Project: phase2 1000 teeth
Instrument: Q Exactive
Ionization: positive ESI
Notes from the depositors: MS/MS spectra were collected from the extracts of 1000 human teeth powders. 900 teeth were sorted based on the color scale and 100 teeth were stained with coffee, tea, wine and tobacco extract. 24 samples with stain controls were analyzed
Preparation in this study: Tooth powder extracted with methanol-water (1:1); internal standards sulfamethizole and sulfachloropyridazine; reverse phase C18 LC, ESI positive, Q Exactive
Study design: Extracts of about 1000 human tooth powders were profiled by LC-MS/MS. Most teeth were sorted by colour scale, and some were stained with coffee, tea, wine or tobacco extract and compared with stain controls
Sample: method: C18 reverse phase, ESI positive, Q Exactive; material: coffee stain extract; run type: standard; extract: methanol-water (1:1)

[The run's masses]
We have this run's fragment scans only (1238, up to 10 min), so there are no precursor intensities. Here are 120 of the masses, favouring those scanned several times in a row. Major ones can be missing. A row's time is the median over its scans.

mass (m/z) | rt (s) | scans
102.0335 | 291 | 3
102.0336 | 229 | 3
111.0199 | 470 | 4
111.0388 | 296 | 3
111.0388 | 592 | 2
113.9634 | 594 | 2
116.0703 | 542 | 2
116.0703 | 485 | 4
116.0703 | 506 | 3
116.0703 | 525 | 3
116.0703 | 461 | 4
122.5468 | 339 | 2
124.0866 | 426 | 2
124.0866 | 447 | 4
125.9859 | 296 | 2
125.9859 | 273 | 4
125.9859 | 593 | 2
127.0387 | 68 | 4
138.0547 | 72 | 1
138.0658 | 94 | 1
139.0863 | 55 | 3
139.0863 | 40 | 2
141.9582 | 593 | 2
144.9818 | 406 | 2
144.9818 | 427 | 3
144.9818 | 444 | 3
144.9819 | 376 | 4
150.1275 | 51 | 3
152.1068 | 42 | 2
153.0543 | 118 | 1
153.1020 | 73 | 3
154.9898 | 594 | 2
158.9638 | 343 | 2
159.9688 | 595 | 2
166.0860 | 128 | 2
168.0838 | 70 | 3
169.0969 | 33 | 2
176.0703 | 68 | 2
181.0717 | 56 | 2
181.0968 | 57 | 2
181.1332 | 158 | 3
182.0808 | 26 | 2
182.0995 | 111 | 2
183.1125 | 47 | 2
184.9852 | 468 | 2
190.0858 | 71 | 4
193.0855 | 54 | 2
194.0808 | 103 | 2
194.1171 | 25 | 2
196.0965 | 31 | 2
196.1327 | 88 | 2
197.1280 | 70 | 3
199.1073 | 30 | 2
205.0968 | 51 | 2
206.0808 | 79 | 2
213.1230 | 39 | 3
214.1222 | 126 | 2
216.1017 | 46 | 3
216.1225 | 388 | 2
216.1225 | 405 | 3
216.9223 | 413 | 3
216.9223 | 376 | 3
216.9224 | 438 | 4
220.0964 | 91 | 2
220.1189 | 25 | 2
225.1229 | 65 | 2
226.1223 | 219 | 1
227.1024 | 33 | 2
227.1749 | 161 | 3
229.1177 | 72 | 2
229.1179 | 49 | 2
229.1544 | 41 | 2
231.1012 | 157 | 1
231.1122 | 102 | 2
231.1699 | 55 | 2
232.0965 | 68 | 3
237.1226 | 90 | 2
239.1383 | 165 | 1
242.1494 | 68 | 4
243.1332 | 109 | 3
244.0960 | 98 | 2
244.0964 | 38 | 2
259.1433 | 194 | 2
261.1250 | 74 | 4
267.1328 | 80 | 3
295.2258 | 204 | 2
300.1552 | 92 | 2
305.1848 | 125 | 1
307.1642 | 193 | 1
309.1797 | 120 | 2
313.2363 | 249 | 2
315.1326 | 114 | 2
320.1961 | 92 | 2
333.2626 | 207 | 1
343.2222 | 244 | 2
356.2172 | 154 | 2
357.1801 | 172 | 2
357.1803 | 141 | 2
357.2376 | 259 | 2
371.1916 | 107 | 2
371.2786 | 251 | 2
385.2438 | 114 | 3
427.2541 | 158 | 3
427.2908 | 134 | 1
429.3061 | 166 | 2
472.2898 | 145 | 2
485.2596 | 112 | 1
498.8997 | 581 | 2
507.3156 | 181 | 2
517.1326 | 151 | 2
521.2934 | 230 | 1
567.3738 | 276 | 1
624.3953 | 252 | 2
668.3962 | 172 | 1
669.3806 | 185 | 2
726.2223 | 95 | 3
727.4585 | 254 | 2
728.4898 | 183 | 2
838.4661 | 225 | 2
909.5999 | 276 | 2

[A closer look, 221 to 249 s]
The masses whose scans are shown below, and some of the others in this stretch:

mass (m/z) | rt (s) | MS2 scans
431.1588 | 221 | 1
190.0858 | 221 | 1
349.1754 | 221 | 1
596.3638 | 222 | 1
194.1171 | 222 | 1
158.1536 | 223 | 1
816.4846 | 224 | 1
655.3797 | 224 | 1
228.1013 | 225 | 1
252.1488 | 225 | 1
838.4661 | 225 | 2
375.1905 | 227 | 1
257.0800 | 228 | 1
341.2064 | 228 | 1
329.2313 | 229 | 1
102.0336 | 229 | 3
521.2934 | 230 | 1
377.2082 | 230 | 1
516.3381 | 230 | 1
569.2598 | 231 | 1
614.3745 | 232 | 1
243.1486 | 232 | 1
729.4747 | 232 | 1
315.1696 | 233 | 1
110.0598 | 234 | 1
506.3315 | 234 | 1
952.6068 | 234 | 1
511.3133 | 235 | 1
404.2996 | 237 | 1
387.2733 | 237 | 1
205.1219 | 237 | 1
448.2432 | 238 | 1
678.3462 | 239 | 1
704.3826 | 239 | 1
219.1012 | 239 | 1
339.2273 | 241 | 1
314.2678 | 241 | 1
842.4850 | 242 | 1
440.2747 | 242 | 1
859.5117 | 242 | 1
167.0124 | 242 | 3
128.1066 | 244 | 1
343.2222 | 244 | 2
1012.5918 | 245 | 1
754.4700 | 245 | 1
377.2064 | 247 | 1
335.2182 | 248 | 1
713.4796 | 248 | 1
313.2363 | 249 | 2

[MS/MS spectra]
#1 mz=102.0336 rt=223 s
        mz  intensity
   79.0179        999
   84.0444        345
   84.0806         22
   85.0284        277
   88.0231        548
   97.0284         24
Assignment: Composition C7H4N+; not identified further. Another ion of the same compound would help confirm this. Some main peaks are unassigned, so the spectrum may be mixed.

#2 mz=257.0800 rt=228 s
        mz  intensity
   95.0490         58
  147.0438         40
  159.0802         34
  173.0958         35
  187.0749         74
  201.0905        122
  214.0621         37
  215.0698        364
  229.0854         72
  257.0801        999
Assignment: Composition C15H13O4+; not identified further.
Peak assignments: 257.0801 C15H13O4+ precursor | 229.0854 C14H13O3+ loss of CO | 215.0698 C13H11O3+ loss of C2H2O | 214.0621 C13H10O3+• | 201.0905 C13H13O2+ loss of C2O2 | 187.0749 C12H11O2+ loss of C3H2O2 | 173.0958 C12H13O+ loss of C3O3 | 159.0802 C11H11O+ loss of C4H2O3 | 147.0438 C9H7O2+ | 95.0490 C6H7O+

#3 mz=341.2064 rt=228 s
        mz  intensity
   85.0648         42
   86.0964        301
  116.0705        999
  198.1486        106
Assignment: Likely formula C17H28N2O5 ([M+H]+, ion C17H29N2O5+). Class: Carboxylic acids and derivatives.
Structure candidates for C17H28N2O5 [M+H]+, most likely first: CCC(C)C(=O)C(=O)NC(C(=O)N1CCCC1C(=O)O)C(C)CC (in silico), p=0.08 | CCC(C)C(NC(=O)C(=O)CC(C)C)C(=O)N1CCCC1C(=O)O (in silico), p=0.03 | not listed, p=0.89
Peak assignments: 198.1486 C11H20NO2+ | 116.0705 C5H10NO2+ | 86.0964 C5H12N+ | 85.0648 C5H9O+

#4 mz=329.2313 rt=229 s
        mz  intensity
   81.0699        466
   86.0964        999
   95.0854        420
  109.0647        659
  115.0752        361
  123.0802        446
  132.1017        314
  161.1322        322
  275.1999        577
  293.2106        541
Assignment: Precursor loses 2 H2O to 293.2106, 3 H2O to 275.1999. Low-mass fragments fit 161.1322 C12H17+, 123.0802 C8H11O+, 115.0752 C6H11O2+, 109.0647 C7H9O+, 95.0854 C7H11+, 86.0964 C5H12N+, 81.0699 C6H9+. No confident formula. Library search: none.

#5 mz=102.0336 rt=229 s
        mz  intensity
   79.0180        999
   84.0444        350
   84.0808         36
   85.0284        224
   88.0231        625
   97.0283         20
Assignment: Tentative composition C7H4N+. Another ion of the same compound would help confirm this. Some main peaks are unassigned, so the spectrum may be mixed.

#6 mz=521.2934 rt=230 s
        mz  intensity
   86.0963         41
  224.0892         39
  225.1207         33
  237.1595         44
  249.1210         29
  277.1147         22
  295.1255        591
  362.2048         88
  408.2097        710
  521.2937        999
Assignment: Likely formula C24H42N4O7 ([M+Na]+, ion C24H42N4NaO7+). Class: Carboxylic acids and derivatives.
Peak assignments: 521.2937 C24H42N4NaO7+ precursor | 408.2097 C18H31N3NaO6+ | 362.2048 C17H29N3NaO4+ | 249.1210 C11H18N2NaO3+ | 237.1595 C13H21N2O2+ | 225.1207 C9H18N2NaO3+ | 224.0892 C9H15NNaO4+ | 86.0963 C5H12N+

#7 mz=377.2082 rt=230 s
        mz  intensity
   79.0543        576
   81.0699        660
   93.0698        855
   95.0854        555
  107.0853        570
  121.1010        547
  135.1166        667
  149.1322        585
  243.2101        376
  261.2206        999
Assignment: Low-mass fragments fit 149.1322 C11H17+, 135.1166 C10H15+, 121.1010 C9H13+, 107.0853 C8H11+, 95.0854 C7H11+, 93.0698 C7H9+, 81.0699 C6H9+, 79.0543 C6H7+. Tentative formulas, best first: C23H30NaO3+, score 0.17; C20H34KO4+, score 0.08. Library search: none.

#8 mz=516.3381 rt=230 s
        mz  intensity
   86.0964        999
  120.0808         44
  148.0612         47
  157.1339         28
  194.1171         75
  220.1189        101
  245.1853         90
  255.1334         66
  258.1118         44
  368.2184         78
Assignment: Comes out with scan 6, and together they fit one molecule, C24H42N4O7, as [M+Na]+ there and [M+NH4]+ here. The ion is then C24H46N5O7+.
Peak assignments: 258.1118 C15H16NO3+ | 255.1334 C12H19N2O4+ | 245.1853 C12H25N2O3+ | 220.1189 C10H14N5O+ | 194.1171 C11H16NO2+ | 148.0612 C6H6N5+ | 120.0808 C8H10N+ | 86.0964 C5H12N+

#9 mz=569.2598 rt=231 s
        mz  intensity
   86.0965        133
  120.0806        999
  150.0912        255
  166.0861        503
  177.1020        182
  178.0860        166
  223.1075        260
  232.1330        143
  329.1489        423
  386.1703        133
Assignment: Likely formula C29H36N4O8 ([M+H]+, ion C29H37N4O8+). Class: Carboxylic acids and derivatives.
Peak assignments: 386.1703 C20H24N3O5+ | 329.1489 C18H21N2O4+ | 232.1330 C14H18NO2+ | 223.1075 C11H15N2O3+ | 178.0860 C10H12NO2+ | 177.1020 C10H13N2O+ | 166.0861 C9H12NO2+ | 150.0912 C9H12NO+ | 120.0806 C8H10N+ | 86.0965 C5H12N+

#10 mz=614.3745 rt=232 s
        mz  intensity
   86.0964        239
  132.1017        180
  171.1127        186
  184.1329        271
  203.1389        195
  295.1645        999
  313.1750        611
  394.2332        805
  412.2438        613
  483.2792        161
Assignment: Likely formula C29H51N5O9 ([M+H]+, ion C29H52N5O9+).
Peak assignments: 483.2792 C23H39N4O7+ | 412.2438 C20H34N3O6+ | 394.2332 C20H32N3O5+ | 313.1750 C15H25N2O5+ | 295.1645 C15H23N2O4+ | 203.1389 C9H19N2O3+ | 184.1329 C10H18NO2+ | 171.1127 C8H15N2O2+ | 132.1017 C6H14NO2+ | 86.0964 C5H12N+

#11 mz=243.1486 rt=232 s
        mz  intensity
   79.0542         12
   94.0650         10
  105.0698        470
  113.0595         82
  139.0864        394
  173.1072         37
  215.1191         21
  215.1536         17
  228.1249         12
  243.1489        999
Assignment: Composition C15H19N2O+; not identified further.
Peak assignments: 243.1489 C15H19N2O+ precursor | 173.1072 C11H13N2+ loss of C4H6O | 139.0864 C7H11N2O+ | 105.0698 C8H9+

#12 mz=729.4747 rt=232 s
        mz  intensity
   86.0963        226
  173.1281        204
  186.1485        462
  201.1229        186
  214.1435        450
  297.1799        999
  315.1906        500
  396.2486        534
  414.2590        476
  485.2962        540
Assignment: Low-mass fragments fit 173.1281 C8H17N2O2+, 86.0963 C5H12N+. No confident formula. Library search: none.

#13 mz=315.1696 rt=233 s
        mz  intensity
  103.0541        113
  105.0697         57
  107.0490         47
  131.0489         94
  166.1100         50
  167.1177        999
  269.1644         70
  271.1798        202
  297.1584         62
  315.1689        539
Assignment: Tentative composition C18H23N2O3+.
Peak assignments: 315.1689 C18H23N2O3+ precursor | 297.1584 C18H21N2O2+ loss of H2O | 271.1798 C17H23N2O+ loss of CO2 | 269.1644 C17H21N2O+ loss of CH2O2 | 167.1177 C9H15N2O+ | 131.0489 C9H7O+ | 107.0490 C7H7O+ | 105.0697 C8H9+ | 103.0541 C8H7+

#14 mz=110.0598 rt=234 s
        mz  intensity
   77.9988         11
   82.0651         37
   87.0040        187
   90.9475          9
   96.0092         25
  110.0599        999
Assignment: Composition C6H8NO+; not identified further.

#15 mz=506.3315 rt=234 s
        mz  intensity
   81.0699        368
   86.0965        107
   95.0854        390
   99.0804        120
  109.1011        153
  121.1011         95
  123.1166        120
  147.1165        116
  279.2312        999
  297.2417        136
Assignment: Likely formula C25H44O9 ([M+NH4]+, ion C25H48NO9+).
Peak assignments: 297.2417 C18H33O3+ | 279.2312 C18H31O2+ | 147.1165 C11H15+ | 123.1166 C9H15+ | 121.1011 C9H13+ | 109.1011 C8H13+ | 99.0804 C6H11O+ | 95.0854 C7H11+ | 81.0699 C6H9+

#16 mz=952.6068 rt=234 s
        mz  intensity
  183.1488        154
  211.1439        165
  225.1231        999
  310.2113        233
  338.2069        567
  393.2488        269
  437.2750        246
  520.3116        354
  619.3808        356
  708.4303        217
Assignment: Tentative composition C46H82N9O12+.
Peak assignments: 310.2113 C16H28N3O3+ | 225.1231 C11H17N2O3+ | 211.1439 C11H19N2O2+ | 183.1488 C10H19N2O+

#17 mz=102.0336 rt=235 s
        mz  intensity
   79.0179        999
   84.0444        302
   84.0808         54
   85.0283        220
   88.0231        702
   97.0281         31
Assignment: Tentative composition C7H4N+. Another ion of the same compound would help confirm this. Some main peaks are unassigned, so the spectrum may be mixed.

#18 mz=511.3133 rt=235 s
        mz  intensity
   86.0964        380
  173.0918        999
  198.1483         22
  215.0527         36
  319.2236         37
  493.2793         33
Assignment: Low-mass fragments fit 173.0918 C7H13N2O3+, 86.0964 C5H12N+. No confident formula. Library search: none.

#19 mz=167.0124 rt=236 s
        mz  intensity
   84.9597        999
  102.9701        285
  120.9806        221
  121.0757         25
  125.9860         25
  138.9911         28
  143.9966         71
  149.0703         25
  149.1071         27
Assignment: Likely inorganic or metal-containing ion.

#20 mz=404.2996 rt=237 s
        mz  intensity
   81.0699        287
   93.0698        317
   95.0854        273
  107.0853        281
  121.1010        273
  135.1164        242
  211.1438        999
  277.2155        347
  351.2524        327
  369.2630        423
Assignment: Tentative composition C21H42NO6+. Another ion of the same compound would help confirm this.
Peak assignments: 369.2630 C21H37O5+ loss of H2O + NH3 | 351.2524 C21H35O4+ loss of 2 H2O + NH3 | 277.2155 C18H29O2+ | 135.1164 C10H15+ | 121.1010 C9H13+ | 107.0853 C8H11+ | 95.0854 C7H11+ | 93.0698 C7H9+ | 81.0699 C6H9+

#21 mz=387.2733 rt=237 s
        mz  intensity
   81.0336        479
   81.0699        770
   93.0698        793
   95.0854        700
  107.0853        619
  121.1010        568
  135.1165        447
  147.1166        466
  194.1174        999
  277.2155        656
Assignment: Low-mass fragments fit 147.1166 C11H15+, 135.1165 C10H15+, 121.1010 C9H13+, 107.0853 C8H11+, 95.0854 C7H11+, 93.0698 C7H9+, 81.0699 C6H9+, 81.0336 C5H5O+. No confident formula. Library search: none.

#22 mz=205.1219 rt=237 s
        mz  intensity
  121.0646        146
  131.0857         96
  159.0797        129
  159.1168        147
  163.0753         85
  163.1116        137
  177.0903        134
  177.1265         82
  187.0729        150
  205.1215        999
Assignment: Precursor loses C2H4 to 177.0903, C2H2O to 163.1116, CH2O2 to 159.1168, C2H6O to 159.0797. Low-mass fragments fit 163.1116 C11H15O+, 159.1168 C12H15+, 131.0857 C10H11+, 121.0646 C8H9O+. No confident formula. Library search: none.

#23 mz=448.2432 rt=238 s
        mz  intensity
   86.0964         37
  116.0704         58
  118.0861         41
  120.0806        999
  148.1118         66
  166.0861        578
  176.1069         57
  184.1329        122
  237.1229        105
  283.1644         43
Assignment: Likely formula C23H33N3O6 ([M+H]+, ion C23H34N3O6+). Class: Carboxylic acids and derivatives.
Peak assignments: 283.1644 C14H23N2O4+ | 237.1229 C12H17N2O3+ | 184.1329 C10H18NO2+ | 176.1069 C11H14NO+ | 166.0861 C9H12NO2+ | 148.1118 C10H14N+ | 120.0806 C8H10N+ | 118.0861 C5H12NO2+ | 116.0704 C5H10NO2+

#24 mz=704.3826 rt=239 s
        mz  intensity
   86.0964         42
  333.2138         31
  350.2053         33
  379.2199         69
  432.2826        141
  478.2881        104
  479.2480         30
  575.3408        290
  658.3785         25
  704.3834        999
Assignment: Precursor loses C5H7NO3 to 575.3408. Low-mass fragments fit 86.0964 C5H12N+. No confident formula. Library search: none.

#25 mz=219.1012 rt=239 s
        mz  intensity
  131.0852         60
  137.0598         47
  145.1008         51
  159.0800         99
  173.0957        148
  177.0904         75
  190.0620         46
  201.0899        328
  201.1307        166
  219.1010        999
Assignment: Precursor loses H2O to 201.0899, C2H2O to 177.0904, CH2O2 to 173.0957, C2H4O2 to 159.0800. Low-mass fragments fit 145.1008 C11H13+, 137.0598 C8H9O2+, 131.0852 C10H11+. No confident formula. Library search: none.

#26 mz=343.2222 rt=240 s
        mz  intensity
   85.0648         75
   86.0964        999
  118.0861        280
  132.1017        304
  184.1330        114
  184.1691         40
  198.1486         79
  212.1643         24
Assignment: Likely formula C17H30N2O5 ([M+H]+, ion C17H31N2O5+). Class: Carboxylic acids and derivatives.
Structure candidates for C17H30N2O5 [M+H]+, most likely first: CC(C)CC(=O)C(=O)NC(CC(C)C)C(=O)NC(C(=O)O)C(C)C (in silico), p=0.07 | CCC(C)C(=O)C(=O)NC(CC(C)C)C(=O)NC(C(=O)O)C(C)C (in silico), p=0.03 | not listed, p=0.90
Peak assignments: 198.1486 C11H20NO2+ | 184.1330 C10H18NO2+ | 132.1017 C6H14NO2+ | 118.0861 C5H12NO2+ | 86.0964 C5H12N+ | 85.0648 C5H9O+

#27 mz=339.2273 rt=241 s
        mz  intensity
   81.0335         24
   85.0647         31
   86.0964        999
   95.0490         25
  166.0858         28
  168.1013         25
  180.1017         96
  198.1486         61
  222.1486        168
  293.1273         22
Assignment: Tentative composition C18H31N2O4+.
Peak assignments: 222.1486 C13H20NO2+ | 198.1486 C11H20NO2+ | 180.1017 C10H14NO2+ | 86.0964 C5H12N+

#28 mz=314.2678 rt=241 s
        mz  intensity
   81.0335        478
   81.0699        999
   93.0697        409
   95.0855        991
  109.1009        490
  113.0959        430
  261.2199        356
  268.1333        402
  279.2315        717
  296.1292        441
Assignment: Likely formula C18H32O3 ([M+NH4]+, ion C18H36NO3+).
Peak assignments: 279.2315 C18H31O2+ loss of H2O + NH3 | 261.2199 C18H29O+ loss of 2 H2O + NH3 | 113.0959 C7H13O+ | 109.1009 C8H13+ | 95.0855 C7H11+ | 93.0697 C7H9+ | 81.0699 C6H9+ | 81.0335 C5H5O+

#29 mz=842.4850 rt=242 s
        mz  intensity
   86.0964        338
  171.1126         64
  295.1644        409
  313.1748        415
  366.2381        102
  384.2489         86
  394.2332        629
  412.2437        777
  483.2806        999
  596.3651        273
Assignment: Tentative composition C39H68N7O13+.
Peak assignments: 313.1748 C15H25N2O5+ | 295.1644 C15H23N2O4+ | 171.1126 C8H15N2O2+ | 86.0964 C5H12N+

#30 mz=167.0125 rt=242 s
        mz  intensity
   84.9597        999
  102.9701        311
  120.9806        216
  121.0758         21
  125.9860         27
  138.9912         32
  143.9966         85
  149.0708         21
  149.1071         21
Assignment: Likely inorganic or metal-containing ion.

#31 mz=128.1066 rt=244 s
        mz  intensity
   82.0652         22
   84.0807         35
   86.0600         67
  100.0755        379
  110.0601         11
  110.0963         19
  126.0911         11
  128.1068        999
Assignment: Composition C7H14NO+; not identified further.
Peak assignments: 128.1068 C7H14NO+ precursor | 110.0963 C7H12N+ loss of H2O | 100.0755 C5H10NO+ loss of C2H4 | 86.0600 C4H8NO+ loss of C3H6 | 84.0807 C5H10N+ loss of C2H4O | 82.0652 C5H8N+ loss of C2H6O

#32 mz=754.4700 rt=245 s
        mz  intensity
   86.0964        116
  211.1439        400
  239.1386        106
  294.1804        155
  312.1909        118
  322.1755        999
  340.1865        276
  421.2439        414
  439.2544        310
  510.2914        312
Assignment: Low-mass fragments fit 86.0964 C5H12N+. No confident formula. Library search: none.

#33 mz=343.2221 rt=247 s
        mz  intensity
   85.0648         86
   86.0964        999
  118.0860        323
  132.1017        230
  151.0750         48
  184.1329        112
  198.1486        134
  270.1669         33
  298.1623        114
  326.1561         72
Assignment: Likely formula C17H30N2O5 ([M+H]+, ion C17H31N2O5+). Class: Carboxylic acids and derivatives.
Structure candidates for C17H30N2O5 [M+H]+, most likely first: CC(C)CC(=O)C(=O)NC(CC(C)C)C(=O)NC(C(=O)O)C(C)C (in silico), p=0.07 | CCC(C)C(=O)C(=O)NC(CC(C)C)C(=O)NC(C(=O)O)C(C)C (in silico), p=0.03 | not listed, p=0.90
Peak assignments: 198.1486 C11H20NO2+ | 184.1329 C10H18NO2+ | 151.0750 C9H11O2+ | 132.1017 C6H14NO2+ | 118.0860 C5H12NO2+ | 86.0964 C5H12N+ | 85.0648 C5H9O+

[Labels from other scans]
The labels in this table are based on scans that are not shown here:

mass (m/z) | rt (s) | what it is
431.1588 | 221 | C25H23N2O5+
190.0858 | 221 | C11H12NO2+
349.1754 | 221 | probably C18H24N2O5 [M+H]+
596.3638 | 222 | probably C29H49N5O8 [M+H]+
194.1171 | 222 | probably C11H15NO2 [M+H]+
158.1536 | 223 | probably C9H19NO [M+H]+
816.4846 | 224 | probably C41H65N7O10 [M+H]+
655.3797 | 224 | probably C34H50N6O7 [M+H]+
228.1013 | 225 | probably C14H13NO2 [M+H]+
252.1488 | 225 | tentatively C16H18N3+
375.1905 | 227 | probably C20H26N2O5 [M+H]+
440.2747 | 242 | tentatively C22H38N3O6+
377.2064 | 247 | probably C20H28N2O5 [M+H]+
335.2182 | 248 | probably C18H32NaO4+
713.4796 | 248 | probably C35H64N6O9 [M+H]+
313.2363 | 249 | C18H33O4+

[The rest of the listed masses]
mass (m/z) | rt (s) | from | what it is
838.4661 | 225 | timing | probably [M+Na]+ of the molecule that gives 816.4846 (C41H65N7O10)
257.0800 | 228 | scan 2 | C15H13O4+
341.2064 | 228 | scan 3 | probably C17H28N2O5 [M+H]+
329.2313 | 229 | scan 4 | unknown
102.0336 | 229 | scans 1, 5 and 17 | probably C7H4N+ (the spectrum may be mixed)
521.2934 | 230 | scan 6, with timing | probably [M+Na]+ of the molecule that gives 516.3381 (C24H42N4O7)
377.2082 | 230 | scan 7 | unknown
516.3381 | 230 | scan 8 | probably C24H42N4O7 [M+NH4]+
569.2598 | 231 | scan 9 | probably C29H36N4O8 [M+H]+
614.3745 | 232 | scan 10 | probably C29H51N5O9 [M+H]+
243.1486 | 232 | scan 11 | C15H19N2O+
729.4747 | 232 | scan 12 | unknown
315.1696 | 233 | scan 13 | tentatively C18H23N2O3+
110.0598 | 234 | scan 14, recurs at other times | probably C6H8NO+ (perhaps background, or a peak's tail)
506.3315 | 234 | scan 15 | probably C25H44O9 [M+NH4]+
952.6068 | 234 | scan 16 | tentatively C46H82N9O12+
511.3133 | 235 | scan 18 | unknown
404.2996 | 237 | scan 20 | tentatively C21H42NO6+
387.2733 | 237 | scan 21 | unknown
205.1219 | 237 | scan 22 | unknown
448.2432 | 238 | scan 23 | probably C23H33N3O6 [M+H]+
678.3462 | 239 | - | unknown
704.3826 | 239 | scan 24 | unknown
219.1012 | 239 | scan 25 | unknown
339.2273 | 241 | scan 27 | tentatively C18H31N2O4+
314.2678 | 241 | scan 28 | probably C18H32O3 [M+NH4]+
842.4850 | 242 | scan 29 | tentatively C39H68N7O13+
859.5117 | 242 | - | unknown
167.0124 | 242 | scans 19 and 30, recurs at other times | probably an inorganic or metal-containing ion (perhaps background, or a peak's tail)
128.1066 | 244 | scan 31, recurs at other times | C7H14NO+ (perhaps background, or a peak's tail)
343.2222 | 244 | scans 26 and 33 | probably C17H30N2O5 [M+H]+
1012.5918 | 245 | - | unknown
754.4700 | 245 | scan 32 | unknown

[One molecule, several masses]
- At 224 s, 2 masses probably come from one molecule, C41H65N7O10: 816.4846 [M+H]+ and 838.4661 [M+Na]+.
- At 230 s, 2 masses probably come from one molecule, C24H42N4O7: 516.3381 [M+NH4]+ and 521.2934 [M+Na]+.